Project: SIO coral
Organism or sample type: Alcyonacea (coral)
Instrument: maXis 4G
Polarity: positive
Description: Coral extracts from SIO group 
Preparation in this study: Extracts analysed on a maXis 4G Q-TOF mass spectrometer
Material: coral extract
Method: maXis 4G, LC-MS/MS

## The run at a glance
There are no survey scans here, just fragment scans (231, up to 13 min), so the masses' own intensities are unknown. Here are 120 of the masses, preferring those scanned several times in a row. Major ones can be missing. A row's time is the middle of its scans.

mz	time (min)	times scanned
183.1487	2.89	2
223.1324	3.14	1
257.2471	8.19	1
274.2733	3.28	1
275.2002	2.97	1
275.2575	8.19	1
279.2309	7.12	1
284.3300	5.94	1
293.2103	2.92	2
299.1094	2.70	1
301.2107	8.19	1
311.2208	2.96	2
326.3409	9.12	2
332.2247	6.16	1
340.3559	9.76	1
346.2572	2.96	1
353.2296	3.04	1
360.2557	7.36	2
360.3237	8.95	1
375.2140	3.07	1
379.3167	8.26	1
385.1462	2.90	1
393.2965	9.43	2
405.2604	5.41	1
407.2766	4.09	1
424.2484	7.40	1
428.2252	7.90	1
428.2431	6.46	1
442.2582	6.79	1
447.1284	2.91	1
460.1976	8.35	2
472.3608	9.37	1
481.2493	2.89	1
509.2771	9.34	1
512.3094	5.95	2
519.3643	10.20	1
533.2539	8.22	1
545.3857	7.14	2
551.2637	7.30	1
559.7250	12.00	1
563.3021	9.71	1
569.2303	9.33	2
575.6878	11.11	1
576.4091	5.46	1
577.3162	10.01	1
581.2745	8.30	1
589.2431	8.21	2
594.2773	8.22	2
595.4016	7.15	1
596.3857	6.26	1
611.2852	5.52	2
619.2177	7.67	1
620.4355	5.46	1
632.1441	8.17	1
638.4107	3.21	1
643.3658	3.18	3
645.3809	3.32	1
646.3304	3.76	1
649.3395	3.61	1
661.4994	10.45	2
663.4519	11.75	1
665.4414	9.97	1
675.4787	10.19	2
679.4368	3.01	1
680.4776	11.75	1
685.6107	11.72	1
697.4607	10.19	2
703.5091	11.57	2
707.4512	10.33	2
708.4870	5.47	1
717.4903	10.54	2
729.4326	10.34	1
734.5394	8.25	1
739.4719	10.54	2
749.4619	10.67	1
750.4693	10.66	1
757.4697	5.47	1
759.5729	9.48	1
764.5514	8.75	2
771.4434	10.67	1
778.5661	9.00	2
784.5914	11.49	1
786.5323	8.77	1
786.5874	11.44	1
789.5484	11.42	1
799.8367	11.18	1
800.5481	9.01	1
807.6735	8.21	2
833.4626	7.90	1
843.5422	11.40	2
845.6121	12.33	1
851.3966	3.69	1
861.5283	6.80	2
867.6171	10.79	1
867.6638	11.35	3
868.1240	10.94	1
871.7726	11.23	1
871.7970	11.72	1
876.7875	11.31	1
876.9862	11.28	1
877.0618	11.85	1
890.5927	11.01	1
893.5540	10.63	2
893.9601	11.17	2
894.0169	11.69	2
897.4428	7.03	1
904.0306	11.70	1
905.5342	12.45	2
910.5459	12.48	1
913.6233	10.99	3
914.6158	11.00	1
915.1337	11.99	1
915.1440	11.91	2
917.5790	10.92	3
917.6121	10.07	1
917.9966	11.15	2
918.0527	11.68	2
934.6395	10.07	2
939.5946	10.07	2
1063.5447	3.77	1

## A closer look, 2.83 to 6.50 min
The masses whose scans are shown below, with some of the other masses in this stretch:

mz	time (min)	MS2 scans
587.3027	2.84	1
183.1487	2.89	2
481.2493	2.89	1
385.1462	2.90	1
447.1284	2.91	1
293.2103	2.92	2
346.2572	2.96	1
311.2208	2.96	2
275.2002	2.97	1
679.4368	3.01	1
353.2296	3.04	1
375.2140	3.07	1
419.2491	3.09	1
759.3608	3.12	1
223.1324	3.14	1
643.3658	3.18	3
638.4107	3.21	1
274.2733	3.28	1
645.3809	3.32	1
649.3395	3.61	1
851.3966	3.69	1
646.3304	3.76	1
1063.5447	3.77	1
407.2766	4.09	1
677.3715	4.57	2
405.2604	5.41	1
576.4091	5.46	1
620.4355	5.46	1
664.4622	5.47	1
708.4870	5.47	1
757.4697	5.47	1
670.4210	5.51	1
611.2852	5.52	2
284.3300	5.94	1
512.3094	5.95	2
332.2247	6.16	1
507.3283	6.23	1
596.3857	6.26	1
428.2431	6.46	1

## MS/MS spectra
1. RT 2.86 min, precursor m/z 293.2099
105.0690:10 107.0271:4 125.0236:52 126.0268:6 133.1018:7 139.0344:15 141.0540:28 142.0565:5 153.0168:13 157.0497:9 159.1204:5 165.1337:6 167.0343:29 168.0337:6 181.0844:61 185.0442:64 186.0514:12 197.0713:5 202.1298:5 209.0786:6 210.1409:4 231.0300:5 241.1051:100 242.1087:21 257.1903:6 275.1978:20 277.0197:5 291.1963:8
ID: Best ion formula, uncertain: C18H29O3+. Some main peaks are unassigned, so the spectrum may be mixed.

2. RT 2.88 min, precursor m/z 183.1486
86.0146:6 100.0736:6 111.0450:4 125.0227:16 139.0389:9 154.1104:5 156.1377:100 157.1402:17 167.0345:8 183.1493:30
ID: C10H19N2O+; most likely C10H18N2O as [M+H]+. No structure assigned. A better scan would help confirm this. Estimated probability 0.87.
Peak formulas, by exact mass: m/z 156.1377 C9H18NO+ (loss of HCN); m/z 183.1493 C10H19N2O+ (precursor)

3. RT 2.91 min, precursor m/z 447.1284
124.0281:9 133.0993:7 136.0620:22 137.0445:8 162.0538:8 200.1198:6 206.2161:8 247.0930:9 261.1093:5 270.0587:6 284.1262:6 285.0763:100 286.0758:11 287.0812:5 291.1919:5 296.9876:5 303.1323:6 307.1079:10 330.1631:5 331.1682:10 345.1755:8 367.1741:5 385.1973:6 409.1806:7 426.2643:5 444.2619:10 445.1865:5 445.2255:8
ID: C22H23O10+; most likely C22H22O10 as [M+H]+. No structure assigned. Estimated probability 0.73.
Peak formulas, by exact mass: m/z 137.0445 C4H9O5+; m/z 285.0763 C16H13O5+ (loss of C6H10O5)

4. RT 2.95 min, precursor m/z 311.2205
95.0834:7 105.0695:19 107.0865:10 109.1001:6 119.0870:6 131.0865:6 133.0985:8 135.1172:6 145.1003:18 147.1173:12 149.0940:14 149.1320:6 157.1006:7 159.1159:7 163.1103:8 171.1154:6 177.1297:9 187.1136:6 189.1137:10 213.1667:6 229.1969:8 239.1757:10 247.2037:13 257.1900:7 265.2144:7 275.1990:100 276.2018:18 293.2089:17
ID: Composition C18H31O4+; not identified further. Estimated probability 1.00.
Peak formulas, by exact mass: m/z 105.0695 C8H9+; m/z 109.1001 C8H13+; m/z 135.1172 C10H15+ (loss of C8H16O4); m/z 145.1003 C11H13+; m/z 147.1173 C11H15+ (loss of C7H16O4); m/z 149.1320 C11H17+ (loss of C7H14O4); m/z 157.1006 C12H13+; m/z 159.1159 C12H15+; m/z 163.1103 C11H15O+ (loss of C7H16O3); m/z 171.1154 C13H15+; m/z 247.2037 C17H27O+ (loss of CH2O2 + H2O); m/z 257.1900 C18H25O+ (loss of 3 H2O); m/z 265.2144 C17H29O2+ (loss of CH2O2); m/z 275.1990 C18H27O2+ (loss of 2 H2O); m/z 293.2089 C18H29O3+ (loss of H2O)

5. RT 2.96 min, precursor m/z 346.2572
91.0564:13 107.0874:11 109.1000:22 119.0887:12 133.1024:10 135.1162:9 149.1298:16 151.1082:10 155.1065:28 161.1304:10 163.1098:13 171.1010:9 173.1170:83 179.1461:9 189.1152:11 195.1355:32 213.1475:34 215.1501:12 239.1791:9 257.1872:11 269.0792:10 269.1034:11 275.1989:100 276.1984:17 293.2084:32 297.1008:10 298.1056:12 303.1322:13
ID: Composition C18H36NO5+; not identified further. Estimated probability 0.99.
Peak formulas, by exact mass: m/z 109.1000 C8H13+; m/z 135.1162 C10H15+; m/z 155.1065 C9H15O2+ (loss of C9H21NO3); m/z 171.1010 C9H15O3+ (loss of C9H21NO2); m/z 173.1170 C9H17O3+ (loss of C9H19NO2); m/z 213.1475 C12H21O3+ (loss of C6H15NO2); m/z 275.1989 C18H27O2+

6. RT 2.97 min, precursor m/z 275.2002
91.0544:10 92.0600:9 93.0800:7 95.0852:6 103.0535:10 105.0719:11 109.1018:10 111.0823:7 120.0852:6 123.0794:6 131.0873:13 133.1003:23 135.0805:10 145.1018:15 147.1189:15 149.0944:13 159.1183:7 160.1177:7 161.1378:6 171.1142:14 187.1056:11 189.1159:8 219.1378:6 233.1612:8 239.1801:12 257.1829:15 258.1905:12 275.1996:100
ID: Composition C18H27O2+; not identified further.

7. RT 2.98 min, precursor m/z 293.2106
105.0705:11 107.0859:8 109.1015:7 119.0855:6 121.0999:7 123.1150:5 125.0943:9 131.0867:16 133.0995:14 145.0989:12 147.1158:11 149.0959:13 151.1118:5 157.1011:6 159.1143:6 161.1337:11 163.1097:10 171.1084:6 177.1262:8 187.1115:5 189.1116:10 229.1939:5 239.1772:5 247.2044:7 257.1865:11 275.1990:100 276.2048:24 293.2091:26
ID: Composition C18H29O3+; not identified further. Estimated probability 1.00.
Peak formulas, by exact mass: m/z 105.0705 C8H9+ (loss of C10H20O3); m/z 107.0859 C8H11+ (loss of C10H18O3); m/z 109.1015 C8H13+ (loss of C10H16O3); m/z 119.0855 C9H11+ (loss of C9H18O3); m/z 121.0999 C9H13+ (loss of C9H16O3); m/z 147.1158 C11H15+ (loss of C7H14O3); m/z 149.0959 C10H13O+ (loss of C8H16O2); m/z 151.1118 C10H15O+ (loss of C8H14O2); m/z 157.1011 C12H13+; m/z 177.1262 C12H17O+ (loss of C6H12O2); m/z 229.1939 C17H25+ (loss of CH2O2 + H2O); m/z 247.2044 C17H27O+ (loss of CH2O2); m/z 275.1990 C18H27O2+ (loss of H2O); m/z 293.2091 C18H29O3+ (precursor)

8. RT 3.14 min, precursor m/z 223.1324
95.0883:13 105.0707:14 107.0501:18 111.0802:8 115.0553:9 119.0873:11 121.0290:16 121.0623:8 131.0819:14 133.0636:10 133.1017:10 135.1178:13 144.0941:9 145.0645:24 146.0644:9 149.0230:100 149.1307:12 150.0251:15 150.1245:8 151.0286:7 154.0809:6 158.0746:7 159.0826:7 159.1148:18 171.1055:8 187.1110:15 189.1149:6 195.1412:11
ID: Composition C13H19O3+; not identified further. Some main peaks are unassigned, so the spectrum may be mixed.

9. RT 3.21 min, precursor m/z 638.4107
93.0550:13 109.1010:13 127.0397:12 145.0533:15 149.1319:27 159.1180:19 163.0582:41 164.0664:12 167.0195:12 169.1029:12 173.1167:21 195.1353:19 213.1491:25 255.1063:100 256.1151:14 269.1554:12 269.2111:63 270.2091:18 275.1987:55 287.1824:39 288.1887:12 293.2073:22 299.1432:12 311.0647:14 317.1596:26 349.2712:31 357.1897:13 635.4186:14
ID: By mass alone: 149.1319 C11H17+, 109.1010 C8H13+, 93.0550 C3H9O3+.

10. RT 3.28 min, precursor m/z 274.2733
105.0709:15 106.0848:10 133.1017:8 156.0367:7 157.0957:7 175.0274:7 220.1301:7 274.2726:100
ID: Best ion formula, uncertain: C16H36NO2+.

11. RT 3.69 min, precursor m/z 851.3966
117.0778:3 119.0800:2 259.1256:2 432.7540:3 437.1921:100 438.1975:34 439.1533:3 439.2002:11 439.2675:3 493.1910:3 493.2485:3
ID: Best ion formula, uncertain: C48H60NaO12+. Estimated probability 0.79.

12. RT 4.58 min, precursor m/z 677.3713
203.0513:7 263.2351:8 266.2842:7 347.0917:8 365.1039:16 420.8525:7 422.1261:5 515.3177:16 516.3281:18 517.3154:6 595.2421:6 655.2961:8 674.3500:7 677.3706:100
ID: Best ion formula, uncertain: C31H58NaO14+.
Peak formulas, by exact mass: m/z 203.0513 C6H12NaO6+; m/z 365.1039 C12H22NaO11+; m/z 515.3177 C25H48NaO9+ (loss of C6H10O5); m/z 516.3281 C27H48O9+•; m/z 517.3154 C30H45O7+; m/z 677.3706 C31H58NaO14+ (precursor)

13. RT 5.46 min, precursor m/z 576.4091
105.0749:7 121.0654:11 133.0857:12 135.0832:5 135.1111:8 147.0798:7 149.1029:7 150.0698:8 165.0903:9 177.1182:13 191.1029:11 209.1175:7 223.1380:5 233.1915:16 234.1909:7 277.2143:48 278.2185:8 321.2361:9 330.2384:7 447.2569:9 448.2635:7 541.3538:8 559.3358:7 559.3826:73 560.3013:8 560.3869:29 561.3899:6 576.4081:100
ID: Best ion formula, uncertain: C30H58NO9+. The call may need more than this one scan. Estimated probability 0.61.
Peak formulas, by exact mass: m/z 133.0857 C6H13O3+; m/z 147.0798 C10H11O+; m/z 165.0903 C10H13O2+; m/z 209.1175 C12H17O3+; m/z 277.2143 C18H29O2+; m/z 447.2569 C22H39O9+ (loss of C8H19N); m/z 559.3826 C30H55O9+ (loss of NH3); m/z 576.4081 C30H58NO9+ (precursor)
Possible structures for C30H54O9 [M+NH4]+ (probability): Anapoe-X-114, CC(C)(C)CC(C)(C)c1ccc(OCCOCCOCCOCCOCCOCCOCCOCCO)cc1: 0.24; CCCCCCCCc1ccc(OCCOCCOCCOCCOCCOCCOCCOCCO)cc1: 0.16; other: 0.60

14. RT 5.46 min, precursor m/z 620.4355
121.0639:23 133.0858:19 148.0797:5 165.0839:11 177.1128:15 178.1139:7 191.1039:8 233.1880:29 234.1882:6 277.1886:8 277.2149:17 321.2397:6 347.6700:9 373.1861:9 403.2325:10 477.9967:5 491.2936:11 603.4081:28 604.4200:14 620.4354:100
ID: Best ion formula, uncertain: C32H62NO10+. The call may need more than this one scan. Estimated probability 0.66.
Peak formulas, by exact mass: m/z 121.0639 C8H9O+; m/z 133.0858 C6H13O3+; m/z 233.1880 C16H25O+; m/z 277.2149 C18H29O2+; m/z 321.2397 C20H33O3+; m/z 403.2325 C20H35O8+; m/z 603.4081 C32H59O10+ (loss of NH3); m/z 620.4354 C32H62NO10+ (precursor)

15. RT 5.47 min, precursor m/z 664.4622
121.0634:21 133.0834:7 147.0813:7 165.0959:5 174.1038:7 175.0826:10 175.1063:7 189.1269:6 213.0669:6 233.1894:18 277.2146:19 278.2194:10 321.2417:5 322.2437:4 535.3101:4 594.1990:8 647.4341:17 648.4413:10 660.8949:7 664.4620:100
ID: Composition C34H66NO11+; not identified further. Estimated probability 0.97.
Peak formulas, by exact mass: m/z 174.1038 C12H14O+•; m/z 189.1269 C13H17O+; m/z 233.1894 C16H25O+; m/z 277.2146 C18H29O2+; m/z 321.2417 C20H33O3+; m/z 535.3101 C26H47O11+ (loss of C8H19N); m/z 647.4341 C34H63O11+ (loss of NH3); m/z 664.4620 C34H66NO11+ (precursor)

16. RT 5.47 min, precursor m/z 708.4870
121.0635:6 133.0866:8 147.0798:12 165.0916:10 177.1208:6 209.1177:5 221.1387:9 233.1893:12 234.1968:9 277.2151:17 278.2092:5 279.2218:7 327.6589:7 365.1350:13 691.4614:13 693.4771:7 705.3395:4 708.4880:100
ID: Best ion formula, uncertain: C36H70NO12+. Estimated probability 0.66.
Peak formulas, by exact mass: m/z 121.0635 C8H9O+; m/z 147.0798 C10H11O+; m/z 221.1387 C10H21O5+; m/z 233.1893 C16H25O+; m/z 234.1968 C16H26O+•; m/z 277.2151 C18H29O2+; m/z 278.2092 C17H28NO2+; m/z 691.4614 C36H67O12+ (loss of NH3); m/z 708.4880 C36H70NO12+ (precursor)
Possible structures for C36H66O12 [M+NH4]+ (probability): Octoxynol-11, CC(C)(C)CC(C)(C)c1ccc(OCCOCCOCCOCCOCCOCCOCCOCCOCCOCCOCCO)cc1: 0.05; CCCCCCCCc1ccc(OCCOCCOCCOCCOCCOCCOCCOCCOCCOCCOCCO)cc1: 0.04; CCCCCCCCOCCOCCOCCOCCOCCOCCOCCOCCOCCOCCOCCOc1ccccc1: 0.03; other: 0.88

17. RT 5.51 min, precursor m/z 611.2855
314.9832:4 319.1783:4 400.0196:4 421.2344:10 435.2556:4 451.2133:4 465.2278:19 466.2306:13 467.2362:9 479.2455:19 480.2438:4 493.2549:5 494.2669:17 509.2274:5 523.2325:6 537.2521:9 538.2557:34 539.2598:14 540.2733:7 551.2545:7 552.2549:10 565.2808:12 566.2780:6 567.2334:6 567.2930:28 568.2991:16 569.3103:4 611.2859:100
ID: C35H39N4O6+; most likely C35H38N4O6 as [M+H]+. No structure assigned. Estimated probability 0.92. Likely class: Tetrapyrroles and derivatives.
Peak formulas, by exact mass: m/z 319.1783 C21H23N2O+; m/z 435.2556 C31H33NO+•; m/z 465.2278 C29H29N4O2+ (loss of C6H10O4); m/z 466.2306 C26H32N3O5+ (loss of C9H7NO); m/z 467.2362 C33H29N3+•; m/z 479.2455 C32H33NO3+•; m/z 480.2438 C34H30N3+; m/z 494.2669 C33H36NO3+ (loss of C2H3N3O3); m/z 509.2274 C31H31N3O4+•; m/z 523.2325 C31H31N4O4+ (loss of C4H8O2); m/z 537.2521 C34H35NO5+•; m/z 538.2557 C34H36NO5+ (loss of CH3N3O); m/z 540.2733 C34H38NO5+ (loss of CHN3O); m/z 551.2545 C34H35N2O5+ (loss of CH4N2O); m/z 565.2808 C34H37N4O4+ (loss of CH2O2); m/z 567.2334 C33H33N3O6+•; m/z 567.2930 C34H39N4O4+ (loss of CO2); m/z 611.2859 C35H39N4O6+ (precursor)

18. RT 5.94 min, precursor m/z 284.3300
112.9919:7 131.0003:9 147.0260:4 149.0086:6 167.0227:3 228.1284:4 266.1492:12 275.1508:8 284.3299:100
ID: Best ion formula, uncertain: C19H42N+.

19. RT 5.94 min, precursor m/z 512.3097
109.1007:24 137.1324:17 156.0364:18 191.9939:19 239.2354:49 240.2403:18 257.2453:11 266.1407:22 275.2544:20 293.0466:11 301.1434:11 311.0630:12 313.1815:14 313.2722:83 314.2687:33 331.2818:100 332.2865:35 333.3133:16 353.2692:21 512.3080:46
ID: By mass alone: 137.1324 C10H17+, 109.1007 C8H13+.

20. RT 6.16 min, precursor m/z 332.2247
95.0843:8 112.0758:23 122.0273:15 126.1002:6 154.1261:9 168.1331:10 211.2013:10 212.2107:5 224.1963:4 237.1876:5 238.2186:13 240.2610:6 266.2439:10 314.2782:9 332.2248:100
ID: Best ion formula, uncertain: C17H34NO3S+.

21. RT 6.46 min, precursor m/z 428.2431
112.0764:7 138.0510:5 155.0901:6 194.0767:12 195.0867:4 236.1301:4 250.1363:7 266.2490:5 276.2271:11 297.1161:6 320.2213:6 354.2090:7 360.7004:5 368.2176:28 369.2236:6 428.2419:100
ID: Best ion formula, uncertain: C25H34NO5+.

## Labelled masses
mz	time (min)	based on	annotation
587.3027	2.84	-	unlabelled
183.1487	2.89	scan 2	probably C10H18N2O [M+H]+
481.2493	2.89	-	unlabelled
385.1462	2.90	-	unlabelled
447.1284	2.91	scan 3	probably C22H22O10 [M+H]+
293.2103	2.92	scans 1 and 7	tentatively C18H29O3+ (the spectrum may be mixed)
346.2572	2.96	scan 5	C18H36NO5+
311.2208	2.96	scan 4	C18H31O4+
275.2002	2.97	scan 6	probably C18H27O2+
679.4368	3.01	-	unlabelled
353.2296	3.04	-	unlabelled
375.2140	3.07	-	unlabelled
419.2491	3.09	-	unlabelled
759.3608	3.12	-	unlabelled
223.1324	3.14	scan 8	probably C13H19O3+ (the spectrum may be mixed)
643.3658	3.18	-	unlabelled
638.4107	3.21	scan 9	unlabelled
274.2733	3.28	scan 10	tentatively C16H36NO2+
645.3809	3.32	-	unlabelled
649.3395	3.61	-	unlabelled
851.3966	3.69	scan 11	tentatively C48H60NaO12+
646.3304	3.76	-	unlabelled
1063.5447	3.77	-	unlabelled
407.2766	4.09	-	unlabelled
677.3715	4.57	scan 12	tentatively C31H58NaO14+
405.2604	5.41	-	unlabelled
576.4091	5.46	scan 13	tentatively C30H58NO9+
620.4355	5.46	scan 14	tentatively C32H62NO10+
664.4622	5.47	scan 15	C34H66NO11+
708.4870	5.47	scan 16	tentatively C36H70NO12+
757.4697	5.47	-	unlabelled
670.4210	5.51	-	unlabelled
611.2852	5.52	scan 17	probably C35H38N4O6 [M+H]+
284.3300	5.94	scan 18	tentatively C19H42N+
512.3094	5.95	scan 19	unlabelled
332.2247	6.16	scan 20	tentatively C17H34NO3S+
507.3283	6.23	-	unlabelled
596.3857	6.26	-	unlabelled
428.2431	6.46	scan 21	tentatively C25H34NO5+